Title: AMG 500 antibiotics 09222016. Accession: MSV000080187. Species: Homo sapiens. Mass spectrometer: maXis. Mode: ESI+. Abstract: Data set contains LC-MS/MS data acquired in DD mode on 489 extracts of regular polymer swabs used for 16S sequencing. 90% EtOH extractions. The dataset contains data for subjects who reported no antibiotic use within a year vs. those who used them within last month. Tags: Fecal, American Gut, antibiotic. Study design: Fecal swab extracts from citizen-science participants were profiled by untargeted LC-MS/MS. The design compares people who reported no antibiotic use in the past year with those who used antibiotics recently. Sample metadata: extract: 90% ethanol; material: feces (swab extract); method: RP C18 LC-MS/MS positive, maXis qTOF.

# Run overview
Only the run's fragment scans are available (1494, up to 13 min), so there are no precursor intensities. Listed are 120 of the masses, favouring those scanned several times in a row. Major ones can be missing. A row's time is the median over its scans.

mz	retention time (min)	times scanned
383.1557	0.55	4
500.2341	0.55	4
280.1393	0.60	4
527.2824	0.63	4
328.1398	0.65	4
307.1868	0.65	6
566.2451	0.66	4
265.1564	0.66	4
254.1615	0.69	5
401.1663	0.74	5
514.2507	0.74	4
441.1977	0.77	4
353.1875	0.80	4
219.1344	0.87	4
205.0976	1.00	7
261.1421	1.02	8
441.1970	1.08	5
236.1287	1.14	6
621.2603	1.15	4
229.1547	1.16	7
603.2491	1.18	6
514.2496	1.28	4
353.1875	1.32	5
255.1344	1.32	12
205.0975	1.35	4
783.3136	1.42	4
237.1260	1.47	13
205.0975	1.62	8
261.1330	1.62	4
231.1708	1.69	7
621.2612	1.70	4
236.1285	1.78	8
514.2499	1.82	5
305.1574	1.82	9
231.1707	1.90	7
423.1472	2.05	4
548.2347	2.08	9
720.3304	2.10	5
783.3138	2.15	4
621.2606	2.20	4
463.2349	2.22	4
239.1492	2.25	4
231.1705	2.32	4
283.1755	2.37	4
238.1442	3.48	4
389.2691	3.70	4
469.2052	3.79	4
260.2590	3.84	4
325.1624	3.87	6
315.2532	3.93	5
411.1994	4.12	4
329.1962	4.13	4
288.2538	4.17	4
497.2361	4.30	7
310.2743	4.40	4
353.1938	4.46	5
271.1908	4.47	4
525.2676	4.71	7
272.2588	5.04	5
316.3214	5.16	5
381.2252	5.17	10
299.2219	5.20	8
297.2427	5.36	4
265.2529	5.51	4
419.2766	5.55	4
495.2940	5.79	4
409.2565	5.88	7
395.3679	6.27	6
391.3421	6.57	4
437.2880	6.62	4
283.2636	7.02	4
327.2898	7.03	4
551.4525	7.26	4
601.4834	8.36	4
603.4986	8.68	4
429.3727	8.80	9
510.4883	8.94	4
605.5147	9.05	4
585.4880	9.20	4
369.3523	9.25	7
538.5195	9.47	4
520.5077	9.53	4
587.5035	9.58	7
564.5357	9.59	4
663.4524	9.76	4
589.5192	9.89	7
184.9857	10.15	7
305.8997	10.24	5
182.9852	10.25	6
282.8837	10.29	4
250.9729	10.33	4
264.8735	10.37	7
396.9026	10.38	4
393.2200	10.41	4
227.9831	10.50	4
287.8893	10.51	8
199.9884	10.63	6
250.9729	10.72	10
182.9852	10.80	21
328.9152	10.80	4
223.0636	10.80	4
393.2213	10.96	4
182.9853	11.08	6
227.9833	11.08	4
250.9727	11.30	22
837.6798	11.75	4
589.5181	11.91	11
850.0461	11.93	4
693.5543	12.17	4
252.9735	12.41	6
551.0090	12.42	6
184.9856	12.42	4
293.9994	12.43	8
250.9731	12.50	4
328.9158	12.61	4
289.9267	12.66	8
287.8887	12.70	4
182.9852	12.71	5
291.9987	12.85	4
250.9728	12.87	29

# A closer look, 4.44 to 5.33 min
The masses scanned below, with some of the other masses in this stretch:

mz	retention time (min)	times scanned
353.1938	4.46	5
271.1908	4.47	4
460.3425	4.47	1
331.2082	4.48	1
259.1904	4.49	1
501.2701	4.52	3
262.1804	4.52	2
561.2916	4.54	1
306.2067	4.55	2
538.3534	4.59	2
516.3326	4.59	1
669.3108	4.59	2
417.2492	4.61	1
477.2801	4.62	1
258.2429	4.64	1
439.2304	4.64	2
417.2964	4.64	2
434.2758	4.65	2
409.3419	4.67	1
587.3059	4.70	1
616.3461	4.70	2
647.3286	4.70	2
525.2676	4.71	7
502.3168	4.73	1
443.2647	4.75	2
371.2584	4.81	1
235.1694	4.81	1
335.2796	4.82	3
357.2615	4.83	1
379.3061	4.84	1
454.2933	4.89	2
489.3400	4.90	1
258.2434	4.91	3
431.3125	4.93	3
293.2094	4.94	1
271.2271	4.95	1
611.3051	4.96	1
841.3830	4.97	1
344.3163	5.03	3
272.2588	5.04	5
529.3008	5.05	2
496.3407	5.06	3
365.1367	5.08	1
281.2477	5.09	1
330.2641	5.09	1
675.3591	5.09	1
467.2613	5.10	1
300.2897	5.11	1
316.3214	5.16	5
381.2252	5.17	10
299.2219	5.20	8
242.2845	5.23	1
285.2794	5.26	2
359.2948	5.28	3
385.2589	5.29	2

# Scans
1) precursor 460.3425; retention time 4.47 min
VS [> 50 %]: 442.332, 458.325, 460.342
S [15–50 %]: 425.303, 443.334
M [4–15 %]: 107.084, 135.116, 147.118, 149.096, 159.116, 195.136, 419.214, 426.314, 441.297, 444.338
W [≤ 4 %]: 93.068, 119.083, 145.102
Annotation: Composition C28H46NO4+; not identified further.

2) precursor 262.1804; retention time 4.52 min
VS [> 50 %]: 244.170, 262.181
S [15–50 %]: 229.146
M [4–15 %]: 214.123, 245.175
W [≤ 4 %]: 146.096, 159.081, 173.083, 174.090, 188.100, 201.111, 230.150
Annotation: Tentative composition C16H24NO2+. This scan alone may not settle the call.

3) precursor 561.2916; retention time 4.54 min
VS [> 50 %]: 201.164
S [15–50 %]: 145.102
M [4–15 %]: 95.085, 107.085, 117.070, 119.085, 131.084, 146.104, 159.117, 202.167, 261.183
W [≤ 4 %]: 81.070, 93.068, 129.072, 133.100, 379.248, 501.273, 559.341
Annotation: Low-mass fragments fit 119.085 C9H11+, 117.070 C9H9+, 95.085 C7H11+. No confident formula. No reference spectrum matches.

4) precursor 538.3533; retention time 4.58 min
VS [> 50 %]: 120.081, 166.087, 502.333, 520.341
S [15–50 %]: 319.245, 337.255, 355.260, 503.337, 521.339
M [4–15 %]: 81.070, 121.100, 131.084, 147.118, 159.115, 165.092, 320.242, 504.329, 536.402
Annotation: Likely formula C33H47NO5 ([M+H]+, ion C33H48NO5+). Likely class: Steroids and steroid derivatives.
Fragment ions:
81.070 C6H9+
120.081 C8H10N+
121.100 C9H13+
131.084 C10H11+
166.087 C9H12NO2+
320.242 C16H34NO5+
520.341 C33H46NO4+ (loss of H2O)

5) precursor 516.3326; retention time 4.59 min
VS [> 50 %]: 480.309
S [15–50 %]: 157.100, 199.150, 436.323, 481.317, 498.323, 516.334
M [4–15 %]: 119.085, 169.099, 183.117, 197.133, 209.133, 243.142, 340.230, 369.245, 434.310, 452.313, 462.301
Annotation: Tentative composition C30H46NO6+.
Fragment ions:
119.085 C9H11+
157.100 C12H13+
183.117 C14H15+
197.133 C15H17+
209.133 C16H17+
369.245 C27H31N+•
452.313 C26H44O6+•
480.309 C30H42NO4+ (loss of 2 H2O)
481.317 C30H43NO4+•
516.334 C30H46NO6+ precursor

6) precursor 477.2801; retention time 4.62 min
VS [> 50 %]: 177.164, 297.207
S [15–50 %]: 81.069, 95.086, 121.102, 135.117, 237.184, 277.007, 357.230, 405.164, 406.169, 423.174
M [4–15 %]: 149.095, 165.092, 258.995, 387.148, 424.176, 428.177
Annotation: Low-mass fragments fit 149.095 C10H13O+, 95.086 C7H11+, 81.069 C6H9+. No confident formula. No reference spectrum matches.

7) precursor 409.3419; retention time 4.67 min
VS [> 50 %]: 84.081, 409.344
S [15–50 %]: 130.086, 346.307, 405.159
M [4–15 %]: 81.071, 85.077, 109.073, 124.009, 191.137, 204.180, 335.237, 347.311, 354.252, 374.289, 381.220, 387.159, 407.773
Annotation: Low-mass fragments fit 130.086 C6H12NO2+, 84.081 C5H10N+. No confident formula. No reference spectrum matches.

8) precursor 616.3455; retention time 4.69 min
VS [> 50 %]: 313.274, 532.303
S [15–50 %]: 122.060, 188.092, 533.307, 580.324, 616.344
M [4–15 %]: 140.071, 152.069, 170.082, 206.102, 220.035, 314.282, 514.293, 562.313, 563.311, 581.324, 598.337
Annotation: Likely formula C27H54NO12P ([M+H]+, ion C27H55NO12P+). Likely class: Glycerophospholipids.
Structure candidates for C27H54NO12P [M+H]+, most likely first:
0.34 CCCCCCCCCCCCCCCC(=O)OCC(O)COP(=O)(O)OCCNCC1(O)OCC(O)C(O)C1O
0.12 CCCCCCCCCCCCCCCC(=O)OC(CO)COP(=O)(O)OCCNCC1(O)OCC(O)C(O)C1O
0.54 none of these
Fragment ions:
122.060 C7H8NO+
140.071 C7H10NO2+
188.092 C8H14NO4+
206.102 C8H16NO5+
313.274 C19H37O3+
532.303 C26H47NO8P+
562.313 C27H49NO9P+ (loss of 3 H2O)
580.324 C27H51NO10P+ (loss of 2 H2O)
616.344 C27H55NO12P+ precursor

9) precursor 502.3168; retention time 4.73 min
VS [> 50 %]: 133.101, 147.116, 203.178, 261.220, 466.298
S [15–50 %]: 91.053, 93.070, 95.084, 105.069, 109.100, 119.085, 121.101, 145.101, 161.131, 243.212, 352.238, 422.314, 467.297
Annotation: Tentative composition C29H44NO6+.
Fragment ions:
91.053 C7H7+
93.070 C7H9+
109.100 C8H13+
119.085 C9H11+
121.101 C9H13+
133.101 C10H13+
145.101 C11H13+
147.116 C11H15+
161.131 C12H17+
203.178 C15H23+
261.220 C18H29O+

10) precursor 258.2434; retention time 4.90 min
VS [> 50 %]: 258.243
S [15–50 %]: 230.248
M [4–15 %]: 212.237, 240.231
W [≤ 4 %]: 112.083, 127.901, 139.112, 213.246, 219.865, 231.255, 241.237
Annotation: Likely formula C15H31NO2 ([M+H]+, ion C15H32NO2+).
Fragment ions:
212.237 C14H30N+ (loss of CH2O2)
230.248 C14H32NO+ (loss of CO)
240.231 C15H30NO+ (loss of H2O)
258.243 C15H32NO2+ precursor

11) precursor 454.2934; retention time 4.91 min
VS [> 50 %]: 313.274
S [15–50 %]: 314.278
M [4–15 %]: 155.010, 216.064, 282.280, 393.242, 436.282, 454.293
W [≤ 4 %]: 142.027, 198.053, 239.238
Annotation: lysophosphatidylethanolamine; LPE 16:0; C21H44NO7P; [M+H]+.
Fragment ions:
155.010 C3H8O5P+
436.282 C21H43NO6P+ (loss of H2O)
454.293 C21H45NO7P+ precursor

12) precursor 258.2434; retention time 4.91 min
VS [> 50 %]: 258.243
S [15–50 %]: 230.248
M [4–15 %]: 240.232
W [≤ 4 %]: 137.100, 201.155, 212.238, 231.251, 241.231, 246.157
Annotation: Likely formula C15H31NO2 ([M+H]+, ion C15H32NO2+).
Fragment ions:
212.238 C14H30N+ (loss of CH2O2)
230.248 C14H32NO+ (loss of CO)
240.232 C15H30NO+ (loss of H2O)
258.243 C15H32NO2+ precursor

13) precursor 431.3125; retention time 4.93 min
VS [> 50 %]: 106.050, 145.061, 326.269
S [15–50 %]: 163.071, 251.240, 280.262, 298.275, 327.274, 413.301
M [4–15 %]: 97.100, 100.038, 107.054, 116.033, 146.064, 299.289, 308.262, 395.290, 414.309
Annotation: Likely formula C22H42N2O6 ([M+H]+, ion C22H43N2O6+). Likely class: Carboxylic acids and derivatives.
Structure candidates for C22H42N2O6 [M+H]+, most likely first:
0.46 N-3-hydroxy-13-methyl-hexadecanoyl glycyl-serine, CC(C)CCCCCCCCCCCC(O)CC(=O)NCC(=O)NC(CO)C(=O)O
0.04 CCCCCCCCCCCCCCC(O)CC(=O)NCC(=O)NC(CO)C(=O)O (in silico)
0.50 none of these
Fragment ions:
97.100 C7H13+
100.038 C4H6NO2+
106.050 C3H8NO3+
145.061 C5H9N2O3+
163.071 C5H11N2O4+
280.262 C18H34NO+ (loss of C4H9NO5)
326.269 C19H36NO3+ (loss of C3H7NO3)
395.290 C22H39N2O4+ (loss of 2 H2O)

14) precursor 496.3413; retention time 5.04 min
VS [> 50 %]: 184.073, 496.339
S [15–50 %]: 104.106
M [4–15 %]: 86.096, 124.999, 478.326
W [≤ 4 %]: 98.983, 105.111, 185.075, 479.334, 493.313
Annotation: Level 3: LPC 16:0 | C24H50NO7P | [M+H]+.
Fragment ions:
86.096 C5H12N+
104.106 C5H14NO+
124.999 C2H6O4P+
184.073 C5H15NO4P+
496.339 C24H51NO7P+ precursor

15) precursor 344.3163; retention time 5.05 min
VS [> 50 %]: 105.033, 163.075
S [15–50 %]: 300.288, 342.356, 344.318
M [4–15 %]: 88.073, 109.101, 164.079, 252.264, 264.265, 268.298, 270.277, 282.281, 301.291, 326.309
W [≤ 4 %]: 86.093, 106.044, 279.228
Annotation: Tentative composition C20H42NO3+.

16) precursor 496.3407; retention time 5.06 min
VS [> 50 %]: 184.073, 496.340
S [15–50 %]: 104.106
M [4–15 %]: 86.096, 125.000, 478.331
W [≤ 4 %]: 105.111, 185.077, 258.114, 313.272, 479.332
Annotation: Level 3: LPC 16:0 | C24H50NO7P | [M+H]+.
Fragment ions:
86.096 C5H12N+
104.106 C5H14NO+
125.000 C2H6O4P+
184.073 C5H15NO4P+
496.340 C24H51NO7P+ precursor

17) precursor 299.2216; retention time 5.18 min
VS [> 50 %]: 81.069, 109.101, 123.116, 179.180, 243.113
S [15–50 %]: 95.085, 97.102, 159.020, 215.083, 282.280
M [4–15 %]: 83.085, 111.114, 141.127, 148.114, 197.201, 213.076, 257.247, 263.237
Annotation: Composition C17H31O4+; not identified further. This scan alone may not settle the call.
Fragment ions:
81.069 C6H9+
83.085 C6H11+
95.085 C7H11+
109.101 C8H13+ (loss of C9H18O4)
123.116 C9H15+ (loss of C8H16O4)
141.127 C9H17O+ (loss of C8H14O3)
179.180 C13H23+ (loss of C4H8O4)

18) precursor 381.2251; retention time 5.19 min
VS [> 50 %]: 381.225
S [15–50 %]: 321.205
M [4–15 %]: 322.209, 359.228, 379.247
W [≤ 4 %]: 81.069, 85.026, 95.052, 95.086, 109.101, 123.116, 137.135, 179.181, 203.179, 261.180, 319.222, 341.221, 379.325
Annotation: Tentative composition C19H34NaO6+.

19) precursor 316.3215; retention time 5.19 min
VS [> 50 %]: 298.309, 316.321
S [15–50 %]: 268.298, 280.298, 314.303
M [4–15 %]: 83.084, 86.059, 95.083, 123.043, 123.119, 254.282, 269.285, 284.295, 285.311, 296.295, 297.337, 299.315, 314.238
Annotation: Likely formula C19H41NO2 ([M+H]+, ion C19H42NO2+).
Fragment ions:
83.084 C6H11+
86.059 C4H8NO+
284.295 C18H38NO+ (loss of CH4O)
298.309 C19H40NO+ (loss of H2O)
316.321 C19H42NO2+ precursor

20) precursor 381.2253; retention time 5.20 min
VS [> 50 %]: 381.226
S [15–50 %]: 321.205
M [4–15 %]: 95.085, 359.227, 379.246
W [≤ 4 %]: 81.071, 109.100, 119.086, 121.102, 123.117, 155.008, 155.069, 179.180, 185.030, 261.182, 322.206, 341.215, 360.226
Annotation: Likely formula C19H34O6 ([M+Na]+, ion C19H34NaO6+). This scan alone may not settle the call.
Fragment ions:
95.085 C7H11+
119.086 C9H11+
121.102 C9H13+
123.117 C9H15+
155.069 C8H11O3+
179.180 C13H23+
261.182 C15H26NaO2+ (loss of C4H8O4)
321.205 C19H29O4+
381.226 C19H34NaO6+ precursor

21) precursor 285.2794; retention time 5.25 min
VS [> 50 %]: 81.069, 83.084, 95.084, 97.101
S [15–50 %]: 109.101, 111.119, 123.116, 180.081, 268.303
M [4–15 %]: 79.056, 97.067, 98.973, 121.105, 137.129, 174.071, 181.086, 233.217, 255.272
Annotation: Tentative composition C18H37O2+. Another ion of the same compound would help confirm this.

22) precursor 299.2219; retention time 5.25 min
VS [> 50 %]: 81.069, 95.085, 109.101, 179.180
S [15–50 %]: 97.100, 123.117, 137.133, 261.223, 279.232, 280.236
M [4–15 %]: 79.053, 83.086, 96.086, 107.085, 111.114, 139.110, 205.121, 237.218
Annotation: Composition C17H31O4+; not identified further. This scan alone may not settle the call.
Fragment ions:
81.069 C6H9+
95.085 C7H11+
107.085 C8H11+ (loss of C9H20O4)
109.101 C8H13+ (loss of C9H18O4)
123.117 C9H15+ (loss of C8H16O4)
179.180 C13H23+ (loss of C4H8O4)

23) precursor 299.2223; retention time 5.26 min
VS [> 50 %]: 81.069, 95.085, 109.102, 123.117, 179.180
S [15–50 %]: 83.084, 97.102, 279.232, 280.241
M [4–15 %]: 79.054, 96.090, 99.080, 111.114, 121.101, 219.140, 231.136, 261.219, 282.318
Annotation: Composition C17H31O4+; not identified further. This scan alone may not settle the call.
Fragment ions:
79.054 C6H7+
81.069 C6H9+
95.085 C7H11+
99.080 C6H11O+
121.101 C9H13+ (loss of C8H18O4)
123.117 C9H15+ (loss of C8H16O4)
179.180 C13H23+ (loss of C4H8O4)

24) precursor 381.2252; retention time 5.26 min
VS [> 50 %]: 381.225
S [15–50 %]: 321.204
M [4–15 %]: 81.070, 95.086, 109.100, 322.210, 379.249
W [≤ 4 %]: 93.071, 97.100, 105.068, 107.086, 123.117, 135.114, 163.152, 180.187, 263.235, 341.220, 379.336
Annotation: Tentative composition C19H34NaO6+.
Fragment ions:
81.070 C6H9+
95.086 C7H11+
97.100 C7H13+
107.086 C8H11+
109.100 C8H13+
123.117 C9H15+
263.235 C16H32NaO+ (loss of C3H2O5)
321.204 C17H30NaO4+ (loss of C2H4O2)
381.225 C19H34NaO6+ precursor

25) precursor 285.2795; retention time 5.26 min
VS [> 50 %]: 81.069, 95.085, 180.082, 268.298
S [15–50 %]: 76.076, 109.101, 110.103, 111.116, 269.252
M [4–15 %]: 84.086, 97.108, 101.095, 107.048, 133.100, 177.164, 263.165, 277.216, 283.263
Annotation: Tentative composition C18H37O2+.

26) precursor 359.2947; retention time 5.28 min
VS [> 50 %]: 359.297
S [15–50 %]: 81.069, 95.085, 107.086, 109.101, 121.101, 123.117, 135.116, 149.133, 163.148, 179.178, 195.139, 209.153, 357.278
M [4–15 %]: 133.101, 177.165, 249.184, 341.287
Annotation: Low-mass fragments fit 163.148 C12H19+, 135.116 C10H15+, 133.101 C10H13+, 121.101 C9H13+, 109.101 C8H13+, 95.085 C7H11+, 81.069 C6H9+. No confident formula. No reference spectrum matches.

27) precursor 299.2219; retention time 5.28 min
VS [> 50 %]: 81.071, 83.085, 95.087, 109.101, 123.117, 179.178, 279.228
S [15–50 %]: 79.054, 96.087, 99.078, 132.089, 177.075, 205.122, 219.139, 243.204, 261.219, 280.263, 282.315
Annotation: Composition C17H31O4+; not identified further. This scan alone may not settle the call.

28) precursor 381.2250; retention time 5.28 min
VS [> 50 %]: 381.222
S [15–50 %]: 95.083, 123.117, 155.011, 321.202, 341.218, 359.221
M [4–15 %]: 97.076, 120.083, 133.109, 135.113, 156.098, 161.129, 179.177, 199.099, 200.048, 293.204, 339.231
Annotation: Mass differences fit C2H4O2 to 321.202. Low-mass fragments fit 97.076 C5H9N2+. No confident formula. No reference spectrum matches.

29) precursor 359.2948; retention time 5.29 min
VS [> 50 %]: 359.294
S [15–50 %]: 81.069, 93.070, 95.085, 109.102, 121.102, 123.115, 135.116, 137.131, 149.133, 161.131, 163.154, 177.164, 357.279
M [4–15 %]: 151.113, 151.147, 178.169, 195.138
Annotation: Composition C24H39O2+; not identified further.

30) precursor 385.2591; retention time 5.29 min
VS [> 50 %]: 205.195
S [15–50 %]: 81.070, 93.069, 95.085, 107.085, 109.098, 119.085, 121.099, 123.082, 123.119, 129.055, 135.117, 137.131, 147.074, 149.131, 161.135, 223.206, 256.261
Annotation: Likely formula C21H36O6 ([M+H]+, ion C21H37O6+).

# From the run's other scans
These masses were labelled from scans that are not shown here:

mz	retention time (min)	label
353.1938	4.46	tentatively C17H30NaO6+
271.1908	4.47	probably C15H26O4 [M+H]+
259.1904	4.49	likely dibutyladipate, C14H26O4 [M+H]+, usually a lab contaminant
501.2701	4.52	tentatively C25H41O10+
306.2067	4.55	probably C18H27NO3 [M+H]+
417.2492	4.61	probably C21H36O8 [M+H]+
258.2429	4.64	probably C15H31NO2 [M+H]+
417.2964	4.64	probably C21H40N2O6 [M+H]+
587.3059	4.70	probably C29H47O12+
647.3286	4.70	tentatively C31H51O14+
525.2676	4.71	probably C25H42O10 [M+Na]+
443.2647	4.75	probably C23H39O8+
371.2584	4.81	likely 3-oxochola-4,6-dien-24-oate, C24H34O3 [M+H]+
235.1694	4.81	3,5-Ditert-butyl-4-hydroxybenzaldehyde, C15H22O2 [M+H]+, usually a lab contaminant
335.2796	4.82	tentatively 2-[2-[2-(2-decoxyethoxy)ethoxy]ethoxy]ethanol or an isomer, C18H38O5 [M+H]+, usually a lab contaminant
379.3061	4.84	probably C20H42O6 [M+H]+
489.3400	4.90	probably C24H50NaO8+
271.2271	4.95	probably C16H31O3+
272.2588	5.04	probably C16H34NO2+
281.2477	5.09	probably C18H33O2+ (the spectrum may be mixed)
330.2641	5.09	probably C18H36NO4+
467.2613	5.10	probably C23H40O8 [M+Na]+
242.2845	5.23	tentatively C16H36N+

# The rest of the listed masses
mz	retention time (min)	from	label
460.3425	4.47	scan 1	probably C28H46NO4+
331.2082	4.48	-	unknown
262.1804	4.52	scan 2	tentatively C16H24NO2+
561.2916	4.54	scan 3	unknown
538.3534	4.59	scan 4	probably C33H47NO5 [M+H]+
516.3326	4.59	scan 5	tentatively C30H46NO6+
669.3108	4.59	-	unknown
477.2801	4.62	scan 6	unknown
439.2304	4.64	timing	probably [M+Na]+ of the molecule that gives 417.2492 (C21H36O8)
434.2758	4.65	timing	probably [M+NH4]+ of the molecule that gives 417.2492 (C21H36O8)
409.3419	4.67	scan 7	unknown
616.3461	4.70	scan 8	probably C27H54NO12P [M+H]+
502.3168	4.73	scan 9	tentatively C29H44NO6+
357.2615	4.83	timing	probably [M+Na]+ of the molecule that gives 335.2796 (C18H38O5), usually a lab contaminant
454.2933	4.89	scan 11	LPE 16:0, C21H44NO7P [M+H]+
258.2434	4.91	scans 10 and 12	probably C15H31NO2 [M+H]+
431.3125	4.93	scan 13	probably C22H42N2O6 [M+H]+
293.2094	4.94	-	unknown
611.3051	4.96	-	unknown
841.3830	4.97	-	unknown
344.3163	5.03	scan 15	tentatively C20H42NO3+
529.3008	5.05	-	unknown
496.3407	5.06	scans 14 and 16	LPC 16:0, C24H50NO7P [M+H]+
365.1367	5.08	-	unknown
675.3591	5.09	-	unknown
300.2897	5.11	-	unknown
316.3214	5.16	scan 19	probably C19H41NO2 [M+H]+
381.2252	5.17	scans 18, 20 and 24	probably C19H34O6 [M+Na]+
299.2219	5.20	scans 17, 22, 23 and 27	probably C17H31O4+
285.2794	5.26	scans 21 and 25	tentatively C18H37O2+
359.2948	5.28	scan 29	probably C24H39O2+
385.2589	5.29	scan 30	probably C21H36O6 [M+H]+

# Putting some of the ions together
- At 4.61 min, 3 masses probably come from one molecule, C21H36O8: 417.2492 [M+H]+, 439.2304 [M+Na]+ and 434.2758 [M+NH4]+.
- At 4.82 min, 2 masses probably come from one molecule, tentatively 2-[2-[2-(2-decoxyethoxy)ethoxy]ethoxy]ethanol or an isomer (C18H38O5), usually a lab contaminant: 335.2796 [M+H]+ and 357.2615 [M+Na]+.